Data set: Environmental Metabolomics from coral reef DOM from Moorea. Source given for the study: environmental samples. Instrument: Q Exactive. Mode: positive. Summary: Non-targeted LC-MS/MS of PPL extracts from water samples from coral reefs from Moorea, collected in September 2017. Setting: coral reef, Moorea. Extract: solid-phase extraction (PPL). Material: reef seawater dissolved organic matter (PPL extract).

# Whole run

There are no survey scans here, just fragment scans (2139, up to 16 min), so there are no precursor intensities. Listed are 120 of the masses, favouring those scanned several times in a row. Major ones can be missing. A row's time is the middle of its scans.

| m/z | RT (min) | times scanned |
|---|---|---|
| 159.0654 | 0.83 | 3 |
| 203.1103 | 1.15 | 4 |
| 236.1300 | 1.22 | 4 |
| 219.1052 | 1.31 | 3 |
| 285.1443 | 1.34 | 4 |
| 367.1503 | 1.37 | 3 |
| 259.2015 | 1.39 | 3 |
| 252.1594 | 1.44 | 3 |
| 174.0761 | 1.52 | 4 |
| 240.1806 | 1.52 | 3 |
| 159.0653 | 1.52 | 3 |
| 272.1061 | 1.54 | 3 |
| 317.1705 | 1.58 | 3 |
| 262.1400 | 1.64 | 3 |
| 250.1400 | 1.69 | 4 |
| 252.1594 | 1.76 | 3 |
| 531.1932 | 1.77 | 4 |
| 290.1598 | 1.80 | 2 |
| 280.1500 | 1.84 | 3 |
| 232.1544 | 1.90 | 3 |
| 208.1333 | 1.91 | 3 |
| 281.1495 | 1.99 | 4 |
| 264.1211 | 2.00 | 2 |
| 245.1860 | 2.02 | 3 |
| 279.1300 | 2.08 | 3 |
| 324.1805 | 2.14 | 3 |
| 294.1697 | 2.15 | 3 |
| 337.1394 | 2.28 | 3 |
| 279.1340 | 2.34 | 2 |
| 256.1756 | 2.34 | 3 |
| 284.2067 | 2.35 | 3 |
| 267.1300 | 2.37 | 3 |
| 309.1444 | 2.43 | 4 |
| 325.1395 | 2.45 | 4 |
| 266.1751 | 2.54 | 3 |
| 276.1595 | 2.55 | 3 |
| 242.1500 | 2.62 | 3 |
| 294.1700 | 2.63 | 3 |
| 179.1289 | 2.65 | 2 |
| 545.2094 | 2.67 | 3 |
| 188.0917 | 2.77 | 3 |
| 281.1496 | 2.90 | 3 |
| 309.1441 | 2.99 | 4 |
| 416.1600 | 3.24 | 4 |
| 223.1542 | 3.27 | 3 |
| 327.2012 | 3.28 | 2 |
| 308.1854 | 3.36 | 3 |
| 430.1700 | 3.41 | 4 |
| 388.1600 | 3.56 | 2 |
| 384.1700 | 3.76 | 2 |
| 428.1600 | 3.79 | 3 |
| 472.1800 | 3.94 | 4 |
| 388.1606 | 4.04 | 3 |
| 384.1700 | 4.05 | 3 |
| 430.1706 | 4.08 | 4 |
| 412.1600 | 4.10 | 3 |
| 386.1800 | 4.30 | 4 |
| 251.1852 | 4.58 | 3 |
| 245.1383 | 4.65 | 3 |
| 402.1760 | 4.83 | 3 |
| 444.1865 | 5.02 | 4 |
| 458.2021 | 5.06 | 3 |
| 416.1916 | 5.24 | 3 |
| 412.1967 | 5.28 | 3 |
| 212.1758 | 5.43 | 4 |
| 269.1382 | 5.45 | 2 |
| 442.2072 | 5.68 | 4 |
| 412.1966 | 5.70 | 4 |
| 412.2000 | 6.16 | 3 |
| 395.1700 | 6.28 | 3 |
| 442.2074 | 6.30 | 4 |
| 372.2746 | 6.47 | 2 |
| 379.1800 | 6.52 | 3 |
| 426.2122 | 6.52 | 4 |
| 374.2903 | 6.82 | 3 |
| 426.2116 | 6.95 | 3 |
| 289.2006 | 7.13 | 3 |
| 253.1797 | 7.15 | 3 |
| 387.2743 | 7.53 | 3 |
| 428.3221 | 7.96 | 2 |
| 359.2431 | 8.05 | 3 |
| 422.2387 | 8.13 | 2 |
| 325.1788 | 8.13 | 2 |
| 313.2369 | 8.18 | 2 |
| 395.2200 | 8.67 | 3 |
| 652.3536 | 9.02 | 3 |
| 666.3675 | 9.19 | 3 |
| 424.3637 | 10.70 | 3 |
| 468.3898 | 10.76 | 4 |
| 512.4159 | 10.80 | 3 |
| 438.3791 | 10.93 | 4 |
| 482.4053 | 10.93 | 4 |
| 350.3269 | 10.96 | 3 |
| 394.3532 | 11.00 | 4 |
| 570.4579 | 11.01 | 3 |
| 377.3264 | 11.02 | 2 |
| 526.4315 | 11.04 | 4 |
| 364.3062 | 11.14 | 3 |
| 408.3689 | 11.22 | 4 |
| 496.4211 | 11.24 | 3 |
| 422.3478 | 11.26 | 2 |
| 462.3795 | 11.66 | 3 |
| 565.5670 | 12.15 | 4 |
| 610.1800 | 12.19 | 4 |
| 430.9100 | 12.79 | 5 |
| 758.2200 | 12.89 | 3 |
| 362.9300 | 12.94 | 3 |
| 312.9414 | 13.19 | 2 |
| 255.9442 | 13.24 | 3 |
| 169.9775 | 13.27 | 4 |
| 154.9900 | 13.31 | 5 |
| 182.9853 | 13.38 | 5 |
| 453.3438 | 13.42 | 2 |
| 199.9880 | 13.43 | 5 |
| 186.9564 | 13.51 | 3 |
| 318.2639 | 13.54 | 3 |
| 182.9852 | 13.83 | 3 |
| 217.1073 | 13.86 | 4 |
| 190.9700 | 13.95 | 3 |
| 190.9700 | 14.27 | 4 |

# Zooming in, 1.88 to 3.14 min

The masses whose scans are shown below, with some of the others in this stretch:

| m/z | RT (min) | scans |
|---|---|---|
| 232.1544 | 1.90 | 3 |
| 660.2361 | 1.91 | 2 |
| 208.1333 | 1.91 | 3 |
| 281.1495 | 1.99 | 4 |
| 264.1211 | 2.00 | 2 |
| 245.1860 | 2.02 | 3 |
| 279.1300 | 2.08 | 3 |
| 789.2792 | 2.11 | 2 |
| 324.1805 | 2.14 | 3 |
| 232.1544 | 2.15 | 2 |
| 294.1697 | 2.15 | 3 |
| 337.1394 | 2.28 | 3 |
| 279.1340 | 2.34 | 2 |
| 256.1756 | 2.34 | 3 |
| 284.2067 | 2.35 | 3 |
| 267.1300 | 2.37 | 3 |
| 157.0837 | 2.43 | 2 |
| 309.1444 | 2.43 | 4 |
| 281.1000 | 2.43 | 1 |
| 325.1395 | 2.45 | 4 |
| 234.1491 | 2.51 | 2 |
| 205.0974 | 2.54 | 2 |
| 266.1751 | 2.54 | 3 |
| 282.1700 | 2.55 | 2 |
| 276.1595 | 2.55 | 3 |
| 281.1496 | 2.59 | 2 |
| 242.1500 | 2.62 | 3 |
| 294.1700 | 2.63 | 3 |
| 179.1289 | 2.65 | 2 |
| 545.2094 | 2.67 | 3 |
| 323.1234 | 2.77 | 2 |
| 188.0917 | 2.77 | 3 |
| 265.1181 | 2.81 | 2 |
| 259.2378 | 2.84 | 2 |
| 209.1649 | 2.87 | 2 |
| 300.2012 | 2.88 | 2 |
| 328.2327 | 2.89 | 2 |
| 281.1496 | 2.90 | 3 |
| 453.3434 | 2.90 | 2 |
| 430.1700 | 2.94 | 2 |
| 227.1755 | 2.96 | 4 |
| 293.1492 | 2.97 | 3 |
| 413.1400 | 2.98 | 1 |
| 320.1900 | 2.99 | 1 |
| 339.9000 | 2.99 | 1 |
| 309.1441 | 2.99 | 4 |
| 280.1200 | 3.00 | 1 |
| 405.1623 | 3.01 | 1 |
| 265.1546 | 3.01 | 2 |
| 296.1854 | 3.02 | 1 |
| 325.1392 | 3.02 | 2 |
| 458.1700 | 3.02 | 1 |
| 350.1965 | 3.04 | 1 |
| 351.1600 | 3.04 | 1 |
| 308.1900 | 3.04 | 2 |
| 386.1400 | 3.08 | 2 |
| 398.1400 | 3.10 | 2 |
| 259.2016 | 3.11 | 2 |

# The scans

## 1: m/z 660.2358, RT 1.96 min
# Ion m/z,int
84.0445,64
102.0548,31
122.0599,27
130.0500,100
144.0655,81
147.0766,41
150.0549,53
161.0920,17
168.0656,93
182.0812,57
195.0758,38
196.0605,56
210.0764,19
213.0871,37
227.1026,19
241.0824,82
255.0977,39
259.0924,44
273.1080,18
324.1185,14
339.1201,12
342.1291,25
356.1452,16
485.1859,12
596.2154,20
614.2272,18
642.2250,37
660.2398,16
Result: C26H38N5O15+; most likely C26H37N5O15 as [M+H]+. No structure assigned.
Peak formulas, by exact mass:
m/z 660.2398 C26H38N5O15+ (precursor)
m/z 642.2250 C26H36N5O14+ (loss of H2O)
m/z 596.2154 C22H36N4O15+•
m/z 356.1452 C15H22N3O7+
m/z 339.1201 C15H19N2O7+
m/z 324.1185 C14H18N3O6+
m/z 273.1080 C11H17N2O6+
m/z 259.0924 C10H15N2O6+
m/z 255.0977 C11H15N2O5+
m/z 241.0824 C10H13N2O5+
m/z 227.1026 C10H15N2O4+
m/z 213.0871 C9H13N2O4+
m/z 210.0764 C10H12NO4+
m/z 196.0605 C9H10NO4+
m/z 195.0758 C9H11N2O3+
m/z 182.0812 C9H12NO3+
m/z 168.0656 C8H10NO3+
m/z 161.0920 C6H13N2O3+
m/z 150.0549 C8H8NO2+
m/z 147.0766 C5H11N2O3+
m/z 144.0655 C6H10NO3+
m/z 130.0500 C5H8NO3+
m/z 122.0599 C7H8NO+
m/z 102.0548 C4H8NO2+
m/z 84.0445 C4H6NO+

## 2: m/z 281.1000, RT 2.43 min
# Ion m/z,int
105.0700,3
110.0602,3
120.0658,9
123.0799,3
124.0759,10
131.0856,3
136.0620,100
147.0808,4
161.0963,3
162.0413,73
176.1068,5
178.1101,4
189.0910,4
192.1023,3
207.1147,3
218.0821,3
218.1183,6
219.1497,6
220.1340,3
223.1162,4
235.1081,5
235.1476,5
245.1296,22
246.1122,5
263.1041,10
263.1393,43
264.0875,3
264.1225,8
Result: Best ion formula, uncertain: C12H18NaO6+. Another ion of the same compound would help confirm this.

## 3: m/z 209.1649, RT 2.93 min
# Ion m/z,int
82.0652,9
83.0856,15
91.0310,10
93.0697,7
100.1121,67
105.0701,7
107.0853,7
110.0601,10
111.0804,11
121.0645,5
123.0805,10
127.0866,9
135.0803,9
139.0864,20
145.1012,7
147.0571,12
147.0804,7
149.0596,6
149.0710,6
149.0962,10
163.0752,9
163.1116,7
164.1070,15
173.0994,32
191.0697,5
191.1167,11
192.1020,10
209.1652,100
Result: Composition C12H21N2O+; not identified further.
Peak formulas, by exact mass:
m/z 209.1652 C12H21N2O+ (precursor)
m/z 164.1070 C10H14NO+ (loss of C2H7N)
m/z 163.1116 C11H15O+ (loss of CH6N2)
m/z 149.0962 C10H13O+ (loss of C2H8N2)
m/z 145.1012 C11H13+
m/z 139.0864 C7H11N2O+ (loss of C5H10)
m/z 135.0803 C9H11O+ (loss of C3H10N2)
m/z 127.0866 C6H11N2O+ (loss of C6H10)
m/z 123.0805 C8H11O+ (loss of C4H10N2)
m/z 121.0645 C8H9O+ (loss of C4H12N2)
m/z 111.0804 C7H11O+ (loss of C5H10N2)
m/z 110.0601 C6H8NO+ (loss of C6H13N)
m/z 107.0853 C8H11+
m/z 105.0701 C8H9+
m/z 100.1121 C6H14N+
m/z 93.0697 C7H9+
m/z 83.0856 C6H11+
m/z 82.0652 C5H8N+

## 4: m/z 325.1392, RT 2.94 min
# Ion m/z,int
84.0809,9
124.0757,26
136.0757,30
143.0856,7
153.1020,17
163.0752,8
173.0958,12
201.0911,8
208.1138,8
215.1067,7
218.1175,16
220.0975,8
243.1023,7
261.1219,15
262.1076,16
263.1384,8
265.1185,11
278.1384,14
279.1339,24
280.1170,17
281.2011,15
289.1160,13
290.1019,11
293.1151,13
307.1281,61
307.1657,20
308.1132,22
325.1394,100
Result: Composition C15H21N2O6+; not identified further.
Peak formulas, by exact mass:
m/z 325.1394 C15H21N2O6+ (precursor)
m/z 308.1132 C15H18NO6+ (loss of NH3)
m/z 307.1281 C15H19N2O5+ (loss of H2O)
m/z 290.1019 C15H16NO5+ (loss of H2O + NH3)
m/z 280.1170 C14H18NO5+ (loss of CH3NO)
m/z 279.1339 C14H19N2O4+ (loss of CH2O2)
m/z 265.1185 C13H17N2O4+ (loss of C2H4O2)
m/z 263.1384 C14H19N2O3+ (loss of CH2O3)
m/z 262.1076 C14H16NO4+ (loss of CH5NO2)
m/z 220.0975 C12H14NO3+
m/z 218.1175 C13H16NO2+
m/z 215.1067 C14H15O2+
m/z 201.0911 C13H13O2+
m/z 173.0958 C12H13O+
m/z 163.0752 C10H11O2+
m/z 153.1020 C8H13N2O+
m/z 143.0856 C11H11+
m/z 136.0757 C8H10NO+
m/z 124.0757 C7H10NO+
m/z 84.0809 C5H10N+

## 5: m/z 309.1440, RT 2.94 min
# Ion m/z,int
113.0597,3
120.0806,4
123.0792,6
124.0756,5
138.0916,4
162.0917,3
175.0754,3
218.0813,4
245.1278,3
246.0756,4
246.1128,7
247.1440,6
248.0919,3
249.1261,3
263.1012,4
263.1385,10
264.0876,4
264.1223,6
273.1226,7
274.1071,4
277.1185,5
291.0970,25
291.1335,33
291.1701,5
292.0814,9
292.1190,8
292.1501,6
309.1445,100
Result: Composition C15H21N2O5+; not identified further.
Peak formulas, by exact mass:
m/z 309.1445 C15H21N2O5+ (precursor)
m/z 292.1190 C15H18NO5+ (loss of NH3)
m/z 291.1335 C15H19N2O4+ (loss of H2O)
m/z 277.1185 C14H17N2O4+ (loss of CH4O)
m/z 274.1071 C15H16NO4+ (loss of H2O + NH3)
m/z 273.1226 C15H17N2O3+ (loss of 2 H2O)
m/z 264.1223 C14H18NO4+ (loss of CH3NO)
m/z 264.0876 C13H14NO5+ (loss of C2H7N)
m/z 263.1385 C14H19N2O3+ (loss of CH2O2)
m/z 248.0919 C13H14NO4+ (loss of C2H7NO)
m/z 247.1440 C14H19N2O2+ (loss of CH2O3)
m/z 246.1128 C14H16NO3+ (loss of CH5NO2)
m/z 246.0756 C13H12NO4+
m/z 245.1278 C14H17N2O2+ (loss of CH2O2 + H2O)
m/z 218.0813 C12H12NO3+ (loss of C3H9NO2)
m/z 175.0754 C11H11O2+
m/z 162.0917 C10H12NO+
m/z 138.0916 C8H12NO+
m/z 124.0756 C7H10NO+
m/z 120.0806 C8H10N+
m/z 113.0597 C6H9O2+

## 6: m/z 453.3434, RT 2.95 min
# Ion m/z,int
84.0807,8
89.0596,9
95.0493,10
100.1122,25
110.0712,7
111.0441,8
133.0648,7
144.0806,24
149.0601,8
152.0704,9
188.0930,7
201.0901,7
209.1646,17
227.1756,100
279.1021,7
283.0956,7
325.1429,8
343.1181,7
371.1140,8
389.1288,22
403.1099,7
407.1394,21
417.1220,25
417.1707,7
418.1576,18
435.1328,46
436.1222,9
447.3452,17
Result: Best ion formula, uncertain: C24H45N4O4+.
Peak formulas, by exact mass:
m/z 227.1756 C12H23N2O2+
m/z 209.1646 C12H21N2O+
m/z 152.0704 C8H10NO2+
m/z 149.0601 C9H9O2+
m/z 144.0806 C10H10N+
m/z 133.0648 C9H9O+
m/z 111.0441 C6H7O2+
m/z 110.0712 C5H8N3+
m/z 100.1122 C6H14N+
m/z 95.0493 C6H7O+
m/z 84.0807 C5H10N+

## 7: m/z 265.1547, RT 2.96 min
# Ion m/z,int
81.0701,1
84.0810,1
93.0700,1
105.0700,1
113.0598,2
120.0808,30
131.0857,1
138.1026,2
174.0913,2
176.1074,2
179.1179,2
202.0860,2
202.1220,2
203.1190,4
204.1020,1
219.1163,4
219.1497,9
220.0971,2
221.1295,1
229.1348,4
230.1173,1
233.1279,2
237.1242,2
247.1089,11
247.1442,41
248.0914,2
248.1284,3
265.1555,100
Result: C14H21N2O3+; most likely C14H20N2O3 as [M+H]+. No structure assigned. Class: Carboxylic acids and derivatives.
Peak formulas, by exact mass:
m/z 265.1555 C14H21N2O3+ (precursor)
m/z 248.1284 C14H18NO3+ (loss of NH3)
m/z 247.1442 C14H19N2O2+ (loss of H2O)
m/z 237.1242 C12H17N2O3+ (loss of C2H4)
m/z 233.1279 C13H17N2O2+ (loss of CH4O)
m/z 220.0971 C12H14NO3+ (loss of C2H7N)
m/z 219.1497 C13H19N2O+ (loss of CH2O2)
m/z 202.1220 C13H16NO+ (loss of CH5NO2)
m/z 202.0860 C12H12NO2+
m/z 176.1074 C11H14NO+ (loss of C3H7NO2)
m/z 174.0913 C11H12NO+ (loss of C3H9NO2)
m/z 120.0808 C8H10N+
m/z 113.0598 C6H9O2+

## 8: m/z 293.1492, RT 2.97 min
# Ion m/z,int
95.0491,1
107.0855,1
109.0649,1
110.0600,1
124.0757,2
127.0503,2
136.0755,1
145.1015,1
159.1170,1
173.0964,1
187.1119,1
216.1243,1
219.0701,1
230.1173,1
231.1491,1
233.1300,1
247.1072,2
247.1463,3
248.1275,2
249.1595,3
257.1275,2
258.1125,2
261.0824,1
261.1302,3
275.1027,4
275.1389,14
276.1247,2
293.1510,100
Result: Composition C15H21N2O4+; not identified further.
Peak formulas, by exact mass:
m/z 293.1510 C15H21N2O4+ (precursor)
m/z 275.1389 C15H19N2O3+ (loss of H2O)
m/z 258.1125 C15H16NO3+ (loss of H2O + NH3)
m/z 257.1275 C15H17N2O2+ (loss of 2 H2O)
m/z 249.1595 C14H21N2O2+ (loss of CO2)
m/z 248.1275 C14H18NO3+ (loss of CH3NO)
m/z 247.1072 C13H15N2O3+ (loss of C2H6O)
m/z 231.1491 C14H19N2O+ (loss of CH2O3)
m/z 230.1173 C14H16NO2+ (loss of CH5NO2)
m/z 187.1119 C13H15O+
m/z 173.0964 C12H13O+
m/z 159.1170 C12H15+
m/z 145.1015 C11H13+
m/z 136.0755 C8H10NO+
m/z 127.0503 C5H7N2O2+
m/z 124.0757 C7H10NO+
m/z 110.0600 C6H8NO+
m/z 109.0649 C7H9O+
m/z 107.0855 C8H11+
m/z 95.0491 C6H7O+

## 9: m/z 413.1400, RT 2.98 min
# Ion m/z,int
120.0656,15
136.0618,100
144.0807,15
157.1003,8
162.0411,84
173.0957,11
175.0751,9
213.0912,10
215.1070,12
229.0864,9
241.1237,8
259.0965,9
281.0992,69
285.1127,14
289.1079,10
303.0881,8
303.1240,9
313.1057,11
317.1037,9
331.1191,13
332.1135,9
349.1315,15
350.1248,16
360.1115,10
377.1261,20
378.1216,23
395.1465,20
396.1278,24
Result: [M+H]+ of C15H20N6O8; probably N6-Threonylcarbamoyladenosine, CC(O)C(NC(=O)Nc1ncnc2c1ncn2C1OC(CO)C(O)C1O)C(=O)O or a near isomer. A better scan would help confirm this.
Possible structures for C15H20N6O8 [M+H]+ (probability):
N6-Threonylcarbamoyladenosine, CC(O)C(NC(=O)Nc1ncnc2c1ncn2C1OC(CO)C(O)C1O)C(=O)O, p=0.34
something else, p=0.66
Peak formulas, by exact mass:
m/z 313.1057 C14H13N6O3+
m/z 281.0992 C10H13N6O4+
m/z 175.0751 C11H11O2+
m/z 162.0411 C6H4N5O+
m/z 144.0807 C10H10N+
m/z 136.0618 C5H6N5+
m/z 120.0656 C4H10NO3+

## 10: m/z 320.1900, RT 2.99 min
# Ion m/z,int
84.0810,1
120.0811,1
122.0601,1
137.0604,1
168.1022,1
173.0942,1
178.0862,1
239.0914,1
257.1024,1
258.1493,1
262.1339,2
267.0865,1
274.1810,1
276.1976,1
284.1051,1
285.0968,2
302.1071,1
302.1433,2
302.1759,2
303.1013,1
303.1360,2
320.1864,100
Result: Low-mass fragments fit 120.0811 C8H10N+, 84.0810 C5H10N+. Often a marker: 120.0811 (phenylalanine immonium), 84.0810 (lysine or pipecolate immonium); isomers are possible.

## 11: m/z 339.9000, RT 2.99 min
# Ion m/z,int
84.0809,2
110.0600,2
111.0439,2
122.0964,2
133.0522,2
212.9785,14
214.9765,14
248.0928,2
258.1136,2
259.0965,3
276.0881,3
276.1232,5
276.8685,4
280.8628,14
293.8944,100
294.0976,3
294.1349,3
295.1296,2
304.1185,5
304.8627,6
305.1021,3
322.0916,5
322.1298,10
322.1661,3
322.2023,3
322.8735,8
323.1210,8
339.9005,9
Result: Reads as inorganic or metal-containing ion.

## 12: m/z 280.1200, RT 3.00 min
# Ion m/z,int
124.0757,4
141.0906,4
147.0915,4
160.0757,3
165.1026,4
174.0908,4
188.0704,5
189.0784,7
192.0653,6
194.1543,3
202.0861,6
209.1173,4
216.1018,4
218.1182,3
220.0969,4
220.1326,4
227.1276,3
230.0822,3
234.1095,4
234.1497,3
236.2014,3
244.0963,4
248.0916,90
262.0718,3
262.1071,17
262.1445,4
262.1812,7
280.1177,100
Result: C14H18NO5+; most likely C14H17NO5 as [M+H]+. No structure assigned.
Peak formulas, by exact mass:
m/z 280.1177 C14H18NO5+ (precursor)
m/z 262.1071 C14H16NO4+ (loss of H2O)
m/z 248.0916 C13H14NO4+ (loss of CH4O)
m/z 220.0969 C12H14NO3+ (loss of C2H4O2)
m/z 216.1018 C13H14NO2+ (loss of CH2O2 + H2O)
m/z 209.1173 C12H17O3+ (loss of C2HNO2)
m/z 202.0861 C12H12NO2+ (loss of C2H6O3)
m/z 192.0653 C10H10NO3+ (loss of C4H8O2)
m/z 188.0704 C11H10NO2+ (loss of C3H8O3)
m/z 174.0908 C11H12NO+
m/z 141.0906 C8H13O2+
m/z 124.0757 C7H10NO+

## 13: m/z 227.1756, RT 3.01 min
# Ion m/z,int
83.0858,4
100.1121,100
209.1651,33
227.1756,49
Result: Composition C12H23N2O2+; not identified further.
Peak formulas, by exact mass:
m/z 227.1756 C12H23N2O2+ (precursor)
m/z 209.1651 C12H21N2O+ (loss of H2O)
m/z 100.1121 C6H14N+

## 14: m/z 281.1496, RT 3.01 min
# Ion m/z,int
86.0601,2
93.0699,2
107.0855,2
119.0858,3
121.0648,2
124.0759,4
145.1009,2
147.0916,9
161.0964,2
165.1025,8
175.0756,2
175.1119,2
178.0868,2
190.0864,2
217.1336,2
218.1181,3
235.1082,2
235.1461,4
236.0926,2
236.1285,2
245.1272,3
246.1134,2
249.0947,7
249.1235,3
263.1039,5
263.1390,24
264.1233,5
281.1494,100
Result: Best ion formula, uncertain: C14H21N2O4+.
Peak formulas, by exact mass:
m/z 281.1494 C14H21N2O4+ (precursor)
m/z 264.1233 C14H18NO4+ (loss of NH3)
m/z 263.1390 C14H19N2O3+ (loss of H2O)
m/z 249.1235 C13H17N2O3+ (loss of CH4O)
m/z 246.1134 C14H16NO3+ (loss of H2O + NH3)
m/z 236.1285 C13H18NO3+ (loss of CH3NO)
m/z 236.0926 C12H14NO4+ (loss of C2H7N)
m/z 235.1082 C12H15N2O3+ (loss of C2H6O)
m/z 218.1181 C13H16NO2+ (loss of CH5NO2)
m/z 217.1336 C13H17N2O+ (loss of CH2O2 + H2O)
m/z 190.0864 C11H12NO2+ (loss of C3H9NO2)
m/z 178.0868 C10H12NO2+
m/z 175.1119 C12H15O+
m/z 175.0756 C11H11O2+
m/z 165.1025 C9H13N2O+
m/z 161.0964 C11H13O+
m/z 147.0916 C9H11N2+
m/z 145.1009 C11H13+
m/z 124.0759 C7H10NO+
m/z 121.0648 C8H9O+
m/z 119.0858 C9H11+
m/z 107.0855 C8H11+
m/z 93.0699 C7H9+
m/z 86.0601 C4H8NO+

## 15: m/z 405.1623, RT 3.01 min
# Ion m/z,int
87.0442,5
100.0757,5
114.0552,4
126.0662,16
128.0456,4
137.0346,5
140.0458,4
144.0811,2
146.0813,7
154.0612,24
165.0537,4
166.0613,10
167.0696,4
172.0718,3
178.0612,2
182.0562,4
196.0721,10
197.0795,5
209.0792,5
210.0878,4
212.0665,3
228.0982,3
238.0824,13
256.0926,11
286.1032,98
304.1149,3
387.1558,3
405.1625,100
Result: Low-mass fragments fit 154.0612 C6H8N3O2+, 146.0813 C6H12NO3+, 126.0662 C5H8N3O+, 100.0757 C5H10NO+. Candidate ion formulas, none certain: C15H25N4O9+, score 0.16.

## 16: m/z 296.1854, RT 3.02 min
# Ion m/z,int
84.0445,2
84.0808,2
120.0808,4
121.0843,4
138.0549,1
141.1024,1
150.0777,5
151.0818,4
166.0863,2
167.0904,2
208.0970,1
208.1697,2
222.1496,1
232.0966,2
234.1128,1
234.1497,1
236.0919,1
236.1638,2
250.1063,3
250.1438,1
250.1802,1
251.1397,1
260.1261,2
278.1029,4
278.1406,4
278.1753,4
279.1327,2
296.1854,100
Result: Best ion formula, uncertain: C16H26NO4+. A better scan would help confirm this.

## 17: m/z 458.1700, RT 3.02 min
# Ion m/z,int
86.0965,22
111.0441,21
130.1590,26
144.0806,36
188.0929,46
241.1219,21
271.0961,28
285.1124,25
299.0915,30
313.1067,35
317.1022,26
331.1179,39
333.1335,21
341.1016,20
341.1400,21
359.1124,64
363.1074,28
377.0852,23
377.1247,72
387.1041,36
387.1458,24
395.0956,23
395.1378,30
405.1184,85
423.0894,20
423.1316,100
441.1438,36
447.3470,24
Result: Mass differences fit NH3 to 441.1438, H2O + NH3 to 423.1316. Low-mass fragments fit 144.0806 C10H10N+, 130.1590 C8H20N+, 111.0441 C6H7O2+, 86.0965 C5H12N+. Often a marker: 86.0965 (leucine or isoleucine immonium); isomers are possible.

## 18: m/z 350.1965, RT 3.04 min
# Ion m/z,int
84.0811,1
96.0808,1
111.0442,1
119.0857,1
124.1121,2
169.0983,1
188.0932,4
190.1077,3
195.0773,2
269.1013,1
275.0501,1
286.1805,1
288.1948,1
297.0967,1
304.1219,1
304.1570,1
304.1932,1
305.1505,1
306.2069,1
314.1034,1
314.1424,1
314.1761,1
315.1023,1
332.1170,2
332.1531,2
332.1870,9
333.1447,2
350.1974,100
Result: Best ion formula, uncertain: C19H28NO5+.
Peak formulas, by exact mass:
m/z 350.1974 C19H28NO5+ (precursor)
m/z 332.1870 C19H26NO4+ (loss of H2O)
m/z 314.1761 C19H24NO3+ (loss of 2 H2O)
m/z 306.2069 C18H28NO3+ (loss of CO2)
m/z 288.1948 C18H26NO2+ (loss of CH2O3)
m/z 286.1805 C18H24NO2+ (loss of CH2O2 + H2O)
m/z 190.1077 C8H16NO4+
m/z 124.1121 C8H14N+
m/z 119.0857 C9H11+
m/z 111.0442 C6H7O2+
m/z 96.0808 C6H10N+
m/z 84.0811 C5H10N+

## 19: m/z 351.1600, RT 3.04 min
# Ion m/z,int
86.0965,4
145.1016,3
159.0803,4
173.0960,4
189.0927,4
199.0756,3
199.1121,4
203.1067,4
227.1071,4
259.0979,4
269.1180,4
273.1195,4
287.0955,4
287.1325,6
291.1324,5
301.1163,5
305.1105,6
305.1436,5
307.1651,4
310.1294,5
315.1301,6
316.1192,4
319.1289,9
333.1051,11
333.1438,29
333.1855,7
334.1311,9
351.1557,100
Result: Likely calcium adduct ion: CaC16H27N2O4+.

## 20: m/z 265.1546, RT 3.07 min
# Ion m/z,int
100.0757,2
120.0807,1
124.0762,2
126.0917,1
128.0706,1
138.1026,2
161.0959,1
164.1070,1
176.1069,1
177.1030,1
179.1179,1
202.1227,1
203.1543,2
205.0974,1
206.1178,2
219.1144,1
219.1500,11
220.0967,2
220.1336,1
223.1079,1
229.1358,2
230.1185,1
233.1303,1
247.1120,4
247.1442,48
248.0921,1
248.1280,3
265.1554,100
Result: Composition C14H21N2O3+; not identified further.
Peak formulas, by exact mass:
m/z 265.1554 C14H21N2O3+ (precursor)
m/z 248.1280 C14H18NO3+ (loss of NH3)
m/z 247.1442 C14H19N2O2+ (loss of H2O)
m/z 219.1500 C13H19N2O+ (loss of CH2O2)

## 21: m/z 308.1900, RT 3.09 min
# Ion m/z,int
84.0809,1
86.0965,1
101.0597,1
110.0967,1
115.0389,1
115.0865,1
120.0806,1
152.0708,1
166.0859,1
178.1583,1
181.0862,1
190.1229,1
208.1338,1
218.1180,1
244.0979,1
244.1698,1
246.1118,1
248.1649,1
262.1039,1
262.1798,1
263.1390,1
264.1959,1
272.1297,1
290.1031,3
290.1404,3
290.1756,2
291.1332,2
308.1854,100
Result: Low-mass fragments fit 120.0806 C8H10N+, 110.0967 C7H12N+, 101.0597 C5H9O2+, 86.0965 C5H12N+, 84.0809 C5H10N+. Often a marker: 120.0806 (phenylalanine immonium), 86.0965 (leucine or isoleucine immonium), 84.0809 (lysine or pipecolate immonium); isomers are possible.

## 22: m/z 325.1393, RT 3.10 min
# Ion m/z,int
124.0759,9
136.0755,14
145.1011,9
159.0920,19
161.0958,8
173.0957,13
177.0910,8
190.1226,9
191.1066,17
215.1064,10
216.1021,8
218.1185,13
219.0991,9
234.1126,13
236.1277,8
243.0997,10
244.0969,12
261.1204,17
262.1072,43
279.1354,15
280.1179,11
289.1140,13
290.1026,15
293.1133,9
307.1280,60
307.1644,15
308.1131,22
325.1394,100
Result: Composition C15H21N2O6+; not identified further.
Peak formulas, by exact mass:
m/z 325.1394 C15H21N2O6+ (precursor)
m/z 308.1131 C15H18NO6+ (loss of NH3)
m/z 307.1280 C15H19N2O5+ (loss of H2O)
m/z 293.1133 C14H17N2O5+ (loss of CH4O)
m/z 290.1026 C15H16NO5+ (loss of H2O + NH3)
m/z 280.1179 C14H18NO5+ (loss of CH3NO)
m/z 262.1072 C14H16NO4+ (loss of CH5NO2)
m/z 244.0969 C14H14NO3+
m/z 236.1277 C13H18NO3+ (loss of C2H3NO3)
m/z 234.1126 C13H16NO3+ (loss of C2H5NO3)
m/z 218.1185 C13H16NO2+
m/z 216.1021 C13H14NO2+
m/z 215.1064 C14H15O2+
m/z 191.1066 C12H15O2+
m/z 190.1226 C12H16NO+
m/z 177.0910 C11H13O2+
m/z 173.0957 C12H13O+
m/z 161.0958 C11H13O+
m/z 159.0920 C10H11N2+
m/z 145.1011 C11H13+
m/z 136.0755 C8H10NO+
m/z 124.0759 C7H10NO+

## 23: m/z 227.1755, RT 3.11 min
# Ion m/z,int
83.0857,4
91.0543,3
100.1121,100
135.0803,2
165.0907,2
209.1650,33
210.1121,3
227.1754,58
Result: Composition C12H23N2O2+; not identified further.
Peak formulas, by exact mass:
m/z 227.1754 C12H23N2O2+ (precursor)
m/z 209.1650 C12H21N2O+ (loss of H2O)
m/z 100.1121 C6H14N+

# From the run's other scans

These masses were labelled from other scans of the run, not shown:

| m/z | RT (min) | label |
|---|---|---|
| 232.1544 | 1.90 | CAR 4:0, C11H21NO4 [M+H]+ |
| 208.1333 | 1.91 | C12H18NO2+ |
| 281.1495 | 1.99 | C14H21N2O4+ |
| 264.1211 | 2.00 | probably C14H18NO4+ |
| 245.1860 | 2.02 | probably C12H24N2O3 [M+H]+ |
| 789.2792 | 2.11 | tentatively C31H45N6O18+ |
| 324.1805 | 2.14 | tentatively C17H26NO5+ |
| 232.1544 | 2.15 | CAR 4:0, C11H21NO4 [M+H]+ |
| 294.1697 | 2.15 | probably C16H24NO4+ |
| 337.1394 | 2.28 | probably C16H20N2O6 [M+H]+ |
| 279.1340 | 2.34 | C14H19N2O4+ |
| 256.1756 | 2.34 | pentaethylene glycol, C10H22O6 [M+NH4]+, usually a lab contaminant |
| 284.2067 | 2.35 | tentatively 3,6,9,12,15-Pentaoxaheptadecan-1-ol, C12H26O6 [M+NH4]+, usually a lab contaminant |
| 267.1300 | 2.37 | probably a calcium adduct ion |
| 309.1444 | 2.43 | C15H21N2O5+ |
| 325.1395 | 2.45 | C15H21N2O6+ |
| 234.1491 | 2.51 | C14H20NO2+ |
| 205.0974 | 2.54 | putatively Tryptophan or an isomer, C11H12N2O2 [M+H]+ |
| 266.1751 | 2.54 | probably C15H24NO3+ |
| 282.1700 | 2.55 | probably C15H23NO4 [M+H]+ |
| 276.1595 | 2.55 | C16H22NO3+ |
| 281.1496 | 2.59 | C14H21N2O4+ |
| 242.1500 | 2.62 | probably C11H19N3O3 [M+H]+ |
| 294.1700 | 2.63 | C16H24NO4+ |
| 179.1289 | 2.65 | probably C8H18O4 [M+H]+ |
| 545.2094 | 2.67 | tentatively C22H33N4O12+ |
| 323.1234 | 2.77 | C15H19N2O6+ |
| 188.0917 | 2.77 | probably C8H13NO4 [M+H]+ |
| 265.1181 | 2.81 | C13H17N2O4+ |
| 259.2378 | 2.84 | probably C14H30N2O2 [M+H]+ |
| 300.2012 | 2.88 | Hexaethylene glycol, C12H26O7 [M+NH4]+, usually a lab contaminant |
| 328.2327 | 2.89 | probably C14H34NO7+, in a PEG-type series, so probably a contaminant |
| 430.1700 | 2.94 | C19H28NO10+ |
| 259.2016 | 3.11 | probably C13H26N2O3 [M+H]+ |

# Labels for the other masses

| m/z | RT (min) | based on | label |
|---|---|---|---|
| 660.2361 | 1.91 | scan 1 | probably C26H37N5O15 [M+H]+ |
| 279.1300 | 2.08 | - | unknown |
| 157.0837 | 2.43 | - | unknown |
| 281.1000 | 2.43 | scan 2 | tentatively C12H18NaO6+ |
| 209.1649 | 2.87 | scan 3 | C12H21N2O+ |
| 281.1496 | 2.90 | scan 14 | tentatively C14H21N2O4+ |
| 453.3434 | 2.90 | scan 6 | tentatively C24H45N4O4+ |
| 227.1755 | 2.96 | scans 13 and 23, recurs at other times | C12H23N2O2+ (perhaps background, or a peak's tail) |
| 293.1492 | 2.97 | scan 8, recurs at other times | C15H21N2O4+ (perhaps background, or a peak's tail) |
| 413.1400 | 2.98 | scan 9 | likely N6-Threonylcarbamoyladenosine or an isomer, C15H20N6O8 [M+H]+ |
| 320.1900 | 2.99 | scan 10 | unknown |
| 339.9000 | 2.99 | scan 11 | probably an inorganic or metal-containing ion |
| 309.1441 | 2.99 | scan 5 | C15H21N2O5+ |
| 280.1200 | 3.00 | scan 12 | probably C14H17NO5 [M+H]+ |
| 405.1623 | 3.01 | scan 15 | unknown |
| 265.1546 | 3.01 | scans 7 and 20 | probably C14H20N2O3 [M+H]+ |
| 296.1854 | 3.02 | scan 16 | tentatively C16H26NO4+ |
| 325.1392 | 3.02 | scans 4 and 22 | C15H21N2O6+ |
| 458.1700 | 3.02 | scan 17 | unknown |
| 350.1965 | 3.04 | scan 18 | tentatively C19H28NO5+ |
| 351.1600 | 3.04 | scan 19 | probably a calcium adduct ion |
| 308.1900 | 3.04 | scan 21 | unknown |
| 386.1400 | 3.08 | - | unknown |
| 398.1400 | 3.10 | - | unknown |